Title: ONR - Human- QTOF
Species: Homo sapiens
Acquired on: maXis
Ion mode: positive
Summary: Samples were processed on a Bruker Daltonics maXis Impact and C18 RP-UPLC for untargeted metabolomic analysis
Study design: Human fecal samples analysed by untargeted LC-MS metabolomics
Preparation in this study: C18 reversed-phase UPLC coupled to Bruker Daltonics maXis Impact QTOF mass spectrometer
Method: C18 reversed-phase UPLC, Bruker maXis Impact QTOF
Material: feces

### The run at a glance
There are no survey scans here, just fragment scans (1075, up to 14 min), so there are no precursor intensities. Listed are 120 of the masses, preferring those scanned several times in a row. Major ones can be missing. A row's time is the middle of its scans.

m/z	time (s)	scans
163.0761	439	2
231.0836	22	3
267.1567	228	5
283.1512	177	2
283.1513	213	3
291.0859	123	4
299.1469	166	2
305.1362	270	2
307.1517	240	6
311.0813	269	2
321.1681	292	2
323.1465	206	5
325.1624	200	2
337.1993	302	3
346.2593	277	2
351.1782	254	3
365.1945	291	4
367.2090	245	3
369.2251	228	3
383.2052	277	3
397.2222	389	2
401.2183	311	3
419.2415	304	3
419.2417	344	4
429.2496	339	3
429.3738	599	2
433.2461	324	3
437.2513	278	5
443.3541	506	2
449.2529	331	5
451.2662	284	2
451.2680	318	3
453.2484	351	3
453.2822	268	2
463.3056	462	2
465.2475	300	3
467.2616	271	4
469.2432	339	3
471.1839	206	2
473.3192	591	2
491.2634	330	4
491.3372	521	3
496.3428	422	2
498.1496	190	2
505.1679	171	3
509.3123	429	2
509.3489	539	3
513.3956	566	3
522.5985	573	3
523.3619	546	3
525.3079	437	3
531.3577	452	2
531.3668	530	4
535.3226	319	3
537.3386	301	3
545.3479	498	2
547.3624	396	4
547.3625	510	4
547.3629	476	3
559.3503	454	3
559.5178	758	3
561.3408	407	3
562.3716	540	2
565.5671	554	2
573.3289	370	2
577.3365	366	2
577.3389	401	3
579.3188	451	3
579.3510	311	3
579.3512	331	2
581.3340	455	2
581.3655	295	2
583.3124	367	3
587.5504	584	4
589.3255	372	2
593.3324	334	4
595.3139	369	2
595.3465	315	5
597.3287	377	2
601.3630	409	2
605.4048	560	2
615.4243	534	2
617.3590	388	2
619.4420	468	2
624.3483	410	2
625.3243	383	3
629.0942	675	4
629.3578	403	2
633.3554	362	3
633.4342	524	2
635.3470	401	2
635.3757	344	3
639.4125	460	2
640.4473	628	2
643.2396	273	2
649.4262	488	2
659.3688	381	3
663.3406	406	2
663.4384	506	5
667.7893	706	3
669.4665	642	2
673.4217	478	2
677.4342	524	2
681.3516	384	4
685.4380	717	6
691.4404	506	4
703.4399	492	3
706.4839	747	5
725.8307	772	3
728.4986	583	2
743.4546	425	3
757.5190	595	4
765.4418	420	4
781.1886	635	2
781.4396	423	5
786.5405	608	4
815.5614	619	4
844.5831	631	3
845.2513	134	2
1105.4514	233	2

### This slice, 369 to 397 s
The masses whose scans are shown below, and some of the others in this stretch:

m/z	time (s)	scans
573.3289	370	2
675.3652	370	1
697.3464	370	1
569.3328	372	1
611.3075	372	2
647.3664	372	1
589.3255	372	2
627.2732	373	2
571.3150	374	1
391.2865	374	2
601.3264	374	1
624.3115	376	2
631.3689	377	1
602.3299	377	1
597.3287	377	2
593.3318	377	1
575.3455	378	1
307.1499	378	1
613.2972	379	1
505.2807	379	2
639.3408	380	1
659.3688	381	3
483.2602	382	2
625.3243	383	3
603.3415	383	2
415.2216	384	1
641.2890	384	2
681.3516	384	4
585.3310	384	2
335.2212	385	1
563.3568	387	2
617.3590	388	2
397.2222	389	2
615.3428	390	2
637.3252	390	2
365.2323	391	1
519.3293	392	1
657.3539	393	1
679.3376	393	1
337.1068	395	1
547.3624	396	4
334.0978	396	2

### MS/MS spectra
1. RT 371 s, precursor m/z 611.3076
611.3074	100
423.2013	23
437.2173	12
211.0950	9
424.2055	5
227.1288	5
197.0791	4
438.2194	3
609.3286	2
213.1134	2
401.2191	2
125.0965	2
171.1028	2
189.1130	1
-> Tentative composition C29H48NaO12+.
Annotated peaks:
m/z 171.1028 C9H15O3+
m/z 189.1130 C9H17O4+
m/z 213.1134 C11H17O4+
m/z 227.1288 C12H19O4+
m/z 611.3074 C29H48NaO12+ precursor

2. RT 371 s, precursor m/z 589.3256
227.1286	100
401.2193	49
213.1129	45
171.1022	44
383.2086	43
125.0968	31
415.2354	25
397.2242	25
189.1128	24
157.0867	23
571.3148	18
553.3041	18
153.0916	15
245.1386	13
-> Tentative composition C29H49O12+.
Annotated peaks:
m/z 153.0916 C9H13O2+
m/z 157.0867 C8H13O3+
m/z 171.1022 C9H15O3+
m/z 189.1128 C9H17O4+
m/z 213.1129 C11H17O4+
m/z 227.1286 C12H19O4+
m/z 245.1386 C12H21O5+
m/z 383.2086 C20H31O7+
m/z 397.2242 C21H33O7+
m/z 401.2193 C20H33O8+
m/z 415.2354 C21H35O8+
m/z 553.3041 C29H45O10+ loss of 2 H2O
m/z 571.3148 C29H47O11+ loss of H2O

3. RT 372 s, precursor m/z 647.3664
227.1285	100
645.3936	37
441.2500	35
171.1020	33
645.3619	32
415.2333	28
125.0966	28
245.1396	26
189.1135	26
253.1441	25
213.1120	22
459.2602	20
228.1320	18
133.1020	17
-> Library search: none. No confident formula.

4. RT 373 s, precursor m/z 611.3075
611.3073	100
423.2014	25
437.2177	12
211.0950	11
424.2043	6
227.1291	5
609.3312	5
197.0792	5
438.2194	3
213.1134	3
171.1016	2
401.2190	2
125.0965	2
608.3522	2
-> Tentative composition C29H48NaO12+.
Annotated peaks:
m/z 171.1016 C9H15O3+
m/z 213.1134 C11H17O4+
m/z 227.1291 C12H19O4+
m/z 611.3073 C29H48NaO12+ precursor

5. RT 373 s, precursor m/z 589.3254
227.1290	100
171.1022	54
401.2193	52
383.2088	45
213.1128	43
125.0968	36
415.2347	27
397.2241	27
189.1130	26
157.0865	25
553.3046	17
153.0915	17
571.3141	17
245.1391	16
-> Tentative composition C29H49O12+.
Annotated peaks:
m/z 153.0915 C9H13O2+
m/z 157.0865 C8H13O3+
m/z 171.1022 C9H15O3+
m/z 189.1130 C9H17O4+
m/z 213.1128 C11H17O4+
m/z 227.1290 C12H19O4+
m/z 245.1391 C12H21O5+
m/z 383.2088 C20H31O7+
m/z 397.2241 C21H33O7+
m/z 401.2193 C20H33O8+
m/z 415.2347 C21H35O8+
m/z 553.3046 C29H45O10+ loss of 2 H2O
m/z 571.3141 C29H47O11+ loss of H2O

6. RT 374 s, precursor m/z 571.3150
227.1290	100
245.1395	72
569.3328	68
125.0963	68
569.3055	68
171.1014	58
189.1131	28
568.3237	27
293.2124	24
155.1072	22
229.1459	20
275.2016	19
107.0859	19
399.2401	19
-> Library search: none. No confident formula.

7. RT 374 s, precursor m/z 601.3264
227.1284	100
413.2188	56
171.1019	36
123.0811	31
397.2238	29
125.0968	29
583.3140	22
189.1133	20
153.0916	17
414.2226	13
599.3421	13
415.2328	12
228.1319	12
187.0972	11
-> Likely formula C30H48O12 ([M+H]+, ion C30H49O12+). A better scan would help confirm this. (p = 0.78).
Annotated peaks:
m/z 123.0811 C8H11O+
m/z 153.0916 C9H13O2+
m/z 171.1019 C9H15O3+
m/z 187.0972 C9H15O4+
m/z 189.1133 C9H17O4+
m/z 227.1284 C12H19O4+
m/z 397.2238 C21H33O7+
m/z 413.2188 C21H33O8+
m/z 415.2328 C21H35O8+
m/z 583.3140 C30H47O11+ loss of H2O

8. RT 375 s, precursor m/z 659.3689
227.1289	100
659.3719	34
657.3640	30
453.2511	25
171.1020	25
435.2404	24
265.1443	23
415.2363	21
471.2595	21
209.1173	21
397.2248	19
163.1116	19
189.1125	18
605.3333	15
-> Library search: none. Tentative formulas, best first: C32H55N2O12+, score 0.08. Mass differences fit 3 H2O to 605.3333.

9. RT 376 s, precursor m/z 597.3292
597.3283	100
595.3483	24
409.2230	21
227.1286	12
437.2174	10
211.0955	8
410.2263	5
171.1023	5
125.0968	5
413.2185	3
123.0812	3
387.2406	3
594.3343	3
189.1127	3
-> Composition C29H50NaO11+; not identified further. (p = 0.98). Likely class: Glycerolipids.
Annotated peaks:
m/z 123.0812 C8H11O+
m/z 171.1023 C9H15O3+
m/z 189.1127 C9H17O4+
m/z 227.1286 C12H19O4+
m/z 387.2406 C20H35O7+
m/z 437.2174 C21H34NaO8+
m/z 597.3283 C29H50NaO11+ precursor

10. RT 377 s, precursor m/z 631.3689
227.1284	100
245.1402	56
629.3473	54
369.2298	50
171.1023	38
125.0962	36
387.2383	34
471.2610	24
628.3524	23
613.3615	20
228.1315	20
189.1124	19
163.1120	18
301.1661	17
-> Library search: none. Tentative formulas, best first: C33H51N4O8+, score 0.09. Mass differences fit H2O to 613.3615.

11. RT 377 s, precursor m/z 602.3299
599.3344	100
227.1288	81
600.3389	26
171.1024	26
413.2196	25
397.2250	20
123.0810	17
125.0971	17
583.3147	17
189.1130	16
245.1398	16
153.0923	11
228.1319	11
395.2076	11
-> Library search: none. No confident formula.

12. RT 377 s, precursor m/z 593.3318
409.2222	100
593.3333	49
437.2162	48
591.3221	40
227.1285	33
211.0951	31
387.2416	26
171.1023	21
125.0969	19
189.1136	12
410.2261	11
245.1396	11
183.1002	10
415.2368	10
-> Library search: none. Tentative formulas, best first: C32H49O10+, score 0.17.

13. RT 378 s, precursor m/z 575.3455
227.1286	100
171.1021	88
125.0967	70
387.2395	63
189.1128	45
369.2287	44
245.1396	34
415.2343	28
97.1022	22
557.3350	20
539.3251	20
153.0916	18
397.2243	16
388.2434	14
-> Tentative composition C29H51O11+.
Annotated peaks:
m/z 97.1022 C7H13+
m/z 153.0916 C9H13O2+
m/z 171.1021 C9H15O3+
m/z 189.1128 C9H17O4+
m/z 227.1286 C12H19O4+
m/z 245.1396 C12H21O5+
m/z 369.2287 C20H33O6+
m/z 387.2395 C20H35O7+
m/z 397.2243 C21H33O7+
m/z 415.2343 C21H35O8+
m/z 539.3251 C29H47O9+ loss of 2 H2O
m/z 557.3350 C29H49O10+ loss of H2O

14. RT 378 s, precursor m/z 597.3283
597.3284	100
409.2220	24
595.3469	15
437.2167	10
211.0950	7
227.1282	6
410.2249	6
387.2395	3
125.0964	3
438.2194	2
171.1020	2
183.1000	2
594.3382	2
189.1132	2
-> Tentative composition C29H50NaO11+.
Annotated peaks:
m/z 171.1020 C9H15O3+
m/z 189.1132 C9H17O4+
m/z 227.1282 C12H19O4+
m/z 437.2167 C21H34NaO8+
m/z 597.3284 C29H50NaO11+ precursor

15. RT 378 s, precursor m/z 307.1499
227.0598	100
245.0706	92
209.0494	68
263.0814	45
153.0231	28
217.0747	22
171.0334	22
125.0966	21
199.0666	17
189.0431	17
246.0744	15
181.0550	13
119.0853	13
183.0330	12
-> Reads as calcium adduct ion (CaC12H29NO3S+). (p = 0.56)

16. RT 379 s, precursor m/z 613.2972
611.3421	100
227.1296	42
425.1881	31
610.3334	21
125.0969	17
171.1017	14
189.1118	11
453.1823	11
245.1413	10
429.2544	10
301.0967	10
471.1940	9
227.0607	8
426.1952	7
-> Composition C29H50KO11+; not identified further. This ion alone may not settle the call. Some main peaks are unassigned, so the spectrum may be mixed.

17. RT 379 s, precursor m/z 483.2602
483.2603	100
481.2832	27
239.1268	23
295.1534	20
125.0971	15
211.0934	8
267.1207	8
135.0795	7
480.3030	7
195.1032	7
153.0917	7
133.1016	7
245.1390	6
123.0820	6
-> Likely formula C23H40O9 ([M+Na]+, ion C23H40NaO9+). (p = 0.96). Likely class: Glycerolipids.
Annotated peaks:
m/z 123.0820 C8H11O+
m/z 133.1016 C10H13+
m/z 153.0917 C9H13O2+
m/z 195.1032 C11H15O3+
m/z 211.0934 C9H16NaO4+
m/z 245.1390 C12H21O5+
m/z 483.2603 C23H40NaO9+ precursor

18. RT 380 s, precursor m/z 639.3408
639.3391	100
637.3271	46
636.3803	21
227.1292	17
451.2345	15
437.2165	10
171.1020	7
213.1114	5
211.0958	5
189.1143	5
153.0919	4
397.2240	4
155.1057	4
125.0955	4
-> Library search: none. No confident formula.

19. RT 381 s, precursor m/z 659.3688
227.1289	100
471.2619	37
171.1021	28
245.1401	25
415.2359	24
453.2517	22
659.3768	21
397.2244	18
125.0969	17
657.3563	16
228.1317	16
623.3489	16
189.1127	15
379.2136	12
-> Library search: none. Tentative formulas, best first: C39H51N2O7+, score 0.12. Mass differences fit 2 H2O to 623.3489.

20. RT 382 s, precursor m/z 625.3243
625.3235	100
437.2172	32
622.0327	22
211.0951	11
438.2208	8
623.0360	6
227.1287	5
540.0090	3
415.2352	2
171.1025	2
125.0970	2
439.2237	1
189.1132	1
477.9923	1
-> Tentative composition C30H50NaO12+.
Annotated peaks:
m/z 171.1025 C9H15O3+
m/z 227.1287 C12H19O4+
m/z 415.2352 C21H35O8+
m/z 625.3235 C30H50NaO12+ precursor

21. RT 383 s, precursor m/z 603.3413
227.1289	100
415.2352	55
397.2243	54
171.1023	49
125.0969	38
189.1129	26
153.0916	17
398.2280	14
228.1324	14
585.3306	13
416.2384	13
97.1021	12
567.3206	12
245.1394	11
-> Tentative composition C30H51O12+.
Annotated peaks:
m/z 97.1021 C7H13+
m/z 153.0916 C9H13O2+
m/z 171.1023 C9H15O3+
m/z 189.1129 C9H17O4+
m/z 227.1289 C12H19O4+
m/z 245.1394 C12H21O5+
m/z 397.2243 C21H33O7+
m/z 415.2352 C21H35O8+
m/z 567.3206 C30H47O10+ loss of 2 H2O
m/z 585.3306 C30H49O11+ loss of H2O

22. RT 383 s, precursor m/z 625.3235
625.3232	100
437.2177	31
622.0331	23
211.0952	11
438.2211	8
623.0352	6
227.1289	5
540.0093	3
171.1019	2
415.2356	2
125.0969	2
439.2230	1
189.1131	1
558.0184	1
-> Tentative composition C30H50NaO12+.
Annotated peaks:
m/z 171.1019 C9H15O3+
m/z 227.1289 C12H19O4+
m/z 415.2356 C21H35O8+
m/z 625.3232 C30H50NaO12+ precursor

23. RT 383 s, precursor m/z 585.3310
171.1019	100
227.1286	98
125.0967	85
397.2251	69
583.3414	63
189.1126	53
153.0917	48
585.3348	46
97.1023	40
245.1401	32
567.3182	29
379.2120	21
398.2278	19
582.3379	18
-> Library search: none. Tentative formulas, best first: C30H49O11+, score 0.27. Mass differences fit H2O to 567.3182. Fragments with one fitting formula: 97.1023 C7H13+.

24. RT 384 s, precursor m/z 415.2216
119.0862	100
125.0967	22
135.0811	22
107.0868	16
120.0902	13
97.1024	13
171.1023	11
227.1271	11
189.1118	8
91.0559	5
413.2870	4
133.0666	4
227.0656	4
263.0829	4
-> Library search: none. Tentative formulas, best first: C23H31N2O5+, score 0.12. Fragments with one fitting formula: 107.0868 C8H11+, 97.1024 C7H13+.

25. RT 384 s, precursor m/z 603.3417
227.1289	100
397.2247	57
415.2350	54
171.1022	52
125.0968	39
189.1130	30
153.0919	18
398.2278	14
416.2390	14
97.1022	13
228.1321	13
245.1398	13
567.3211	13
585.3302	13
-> Tentative composition C30H51O12+.
Annotated peaks:
m/z 97.1022 C7H13+
m/z 153.0919 C9H13O2+
m/z 171.1022 C9H15O3+
m/z 189.1130 C9H17O4+
m/z 227.1289 C12H19O4+
m/z 245.1398 C12H21O5+
m/z 397.2247 C21H33O7+
m/z 415.2350 C21H35O8+
m/z 567.3211 C30H47O10+ loss of 2 H2O
m/z 585.3302 C30H49O11+ loss of H2O

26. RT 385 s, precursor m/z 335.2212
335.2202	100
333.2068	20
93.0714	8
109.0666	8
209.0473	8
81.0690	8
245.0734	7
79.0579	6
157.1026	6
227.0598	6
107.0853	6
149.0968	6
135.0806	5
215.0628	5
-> Likely formula C20H30O4 ([M+H]+, ion C20H31O4+).

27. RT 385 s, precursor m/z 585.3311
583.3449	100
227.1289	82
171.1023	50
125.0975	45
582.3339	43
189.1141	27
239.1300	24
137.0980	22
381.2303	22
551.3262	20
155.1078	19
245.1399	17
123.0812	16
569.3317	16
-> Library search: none. No confident formula.

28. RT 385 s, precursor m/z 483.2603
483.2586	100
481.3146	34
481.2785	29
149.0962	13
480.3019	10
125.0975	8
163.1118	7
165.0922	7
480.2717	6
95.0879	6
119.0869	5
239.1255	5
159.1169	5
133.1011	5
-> Likely formula C23H40O9 ([M+Na]+, ion C23H40NaO9+). A better scan would help confirm this. (p = 0.89).
Annotated peaks:
m/z 119.0869 C9H11+
m/z 133.1011 C10H13+
m/z 149.0962 C10H13O+
m/z 159.1169 C12H15+
m/z 163.1118 C11H15O+
m/z 165.0922 C10H13O2+
m/z 483.2586 C23H40NaO9+ precursor

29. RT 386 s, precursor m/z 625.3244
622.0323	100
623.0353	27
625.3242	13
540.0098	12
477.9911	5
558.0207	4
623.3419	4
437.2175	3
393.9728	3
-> Tentative composition C30H50NaO12+. A better scan would help confirm this. Some main peaks are unassigned, so the spectrum may be mixed.

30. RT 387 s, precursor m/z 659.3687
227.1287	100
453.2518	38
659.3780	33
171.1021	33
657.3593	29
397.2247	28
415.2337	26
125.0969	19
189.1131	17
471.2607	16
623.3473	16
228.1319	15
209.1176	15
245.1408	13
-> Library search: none. No confident formula. Mass differences fit 2 H2O to 623.3473.

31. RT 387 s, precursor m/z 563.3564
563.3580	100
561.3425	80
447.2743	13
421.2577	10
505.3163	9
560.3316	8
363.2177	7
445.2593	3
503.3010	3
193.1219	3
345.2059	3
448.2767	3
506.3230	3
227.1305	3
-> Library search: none. Tentative formulas, best first: C32H51O8+, score 0.72; C27H51N2O10+, score 0.11. If right, neutral C32H50O8, [M+H]+. Assuming C32H51O8+: fragment formulas: 505.3163 C29H45O7+, 503.3010 C29H43O7+, 447.2743 C26H39O6+, 445.2593 C26H37O6+, 421.2577 C24H37O6+, 363.2177 C21H31O5+.

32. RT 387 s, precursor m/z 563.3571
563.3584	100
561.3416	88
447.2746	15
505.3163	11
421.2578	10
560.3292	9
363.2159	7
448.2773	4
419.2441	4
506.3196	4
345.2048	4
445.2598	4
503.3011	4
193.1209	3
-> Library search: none. Tentative formulas, best first: C32H51O8+, score 0.22.

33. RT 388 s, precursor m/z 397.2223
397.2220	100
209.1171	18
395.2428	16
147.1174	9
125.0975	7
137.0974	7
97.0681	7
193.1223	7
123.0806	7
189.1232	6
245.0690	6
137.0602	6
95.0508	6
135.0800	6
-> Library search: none. No confident formula. Fragments with one fitting formula: 95.0508 C6H7O+.

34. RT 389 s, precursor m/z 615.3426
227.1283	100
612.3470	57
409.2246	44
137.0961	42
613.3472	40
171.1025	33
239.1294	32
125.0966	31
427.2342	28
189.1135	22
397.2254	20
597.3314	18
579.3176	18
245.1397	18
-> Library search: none. No confident formula. Mass differences fit H2O to 597.3314, 2 H2O to 579.3176.

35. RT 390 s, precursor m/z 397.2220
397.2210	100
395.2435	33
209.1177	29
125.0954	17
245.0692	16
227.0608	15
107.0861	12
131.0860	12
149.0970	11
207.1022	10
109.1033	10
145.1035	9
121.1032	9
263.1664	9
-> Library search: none. No confident formula. Fragments with one fitting formula: 107.0861 C8H11+.

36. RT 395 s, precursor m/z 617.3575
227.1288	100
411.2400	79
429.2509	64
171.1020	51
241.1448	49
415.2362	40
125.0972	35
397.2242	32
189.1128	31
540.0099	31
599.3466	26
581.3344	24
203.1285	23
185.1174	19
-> Tentative composition C31H53O12+.
Annotated peaks:
m/z 171.1020 C9H15O3+
m/z 185.1174 C10H17O3+
m/z 189.1128 C9H17O4+
m/z 203.1285 C10H19O4+
m/z 227.1288 C12H19O4+
m/z 241.1448 C13H21O4+
m/z 397.2242 C21H33O7+
m/z 411.2400 C22H35O7+
m/z 415.2362 C21H35O8+
m/z 429.2509 C22H37O8+
m/z 581.3344 C31H49O10+ loss of 2 H2O
m/z 599.3466 C31H51O11+ loss of H2O

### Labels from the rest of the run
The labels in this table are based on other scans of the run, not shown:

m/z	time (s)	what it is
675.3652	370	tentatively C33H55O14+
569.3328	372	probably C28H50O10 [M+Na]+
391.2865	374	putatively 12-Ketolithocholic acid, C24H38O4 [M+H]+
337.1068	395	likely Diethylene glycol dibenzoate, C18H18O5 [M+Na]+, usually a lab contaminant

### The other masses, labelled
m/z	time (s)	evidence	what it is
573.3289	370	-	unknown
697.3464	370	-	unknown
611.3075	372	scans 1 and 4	tentatively C29H48NaO12+
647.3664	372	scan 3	unknown
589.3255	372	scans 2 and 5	tentatively C29H49O12+
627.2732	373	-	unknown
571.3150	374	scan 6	unknown
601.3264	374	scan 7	probably C30H48O12 [M+H]+
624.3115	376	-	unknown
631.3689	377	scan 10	unknown
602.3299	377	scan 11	unknown
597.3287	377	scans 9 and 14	C29H50NaO11+
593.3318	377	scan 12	unknown
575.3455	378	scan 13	tentatively C29H51O11+
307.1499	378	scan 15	probably a calcium adduct ion
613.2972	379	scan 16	probably C29H50KO11+ (the spectrum may be mixed)
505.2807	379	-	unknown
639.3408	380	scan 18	unknown
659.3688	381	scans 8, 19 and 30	unknown
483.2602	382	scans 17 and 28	probably C23H40O9 [M+Na]+
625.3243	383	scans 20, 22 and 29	tentatively C30H50NaO12+
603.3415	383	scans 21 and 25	tentatively C30H51O12+
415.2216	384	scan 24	unknown
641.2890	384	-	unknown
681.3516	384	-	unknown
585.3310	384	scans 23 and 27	unknown
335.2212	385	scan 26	probably C20H30O4 [M+H]+
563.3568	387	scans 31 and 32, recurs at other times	unknown (perhaps background, or a peak's tail)
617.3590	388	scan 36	tentatively C31H53O12+
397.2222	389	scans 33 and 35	unknown
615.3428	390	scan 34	unknown
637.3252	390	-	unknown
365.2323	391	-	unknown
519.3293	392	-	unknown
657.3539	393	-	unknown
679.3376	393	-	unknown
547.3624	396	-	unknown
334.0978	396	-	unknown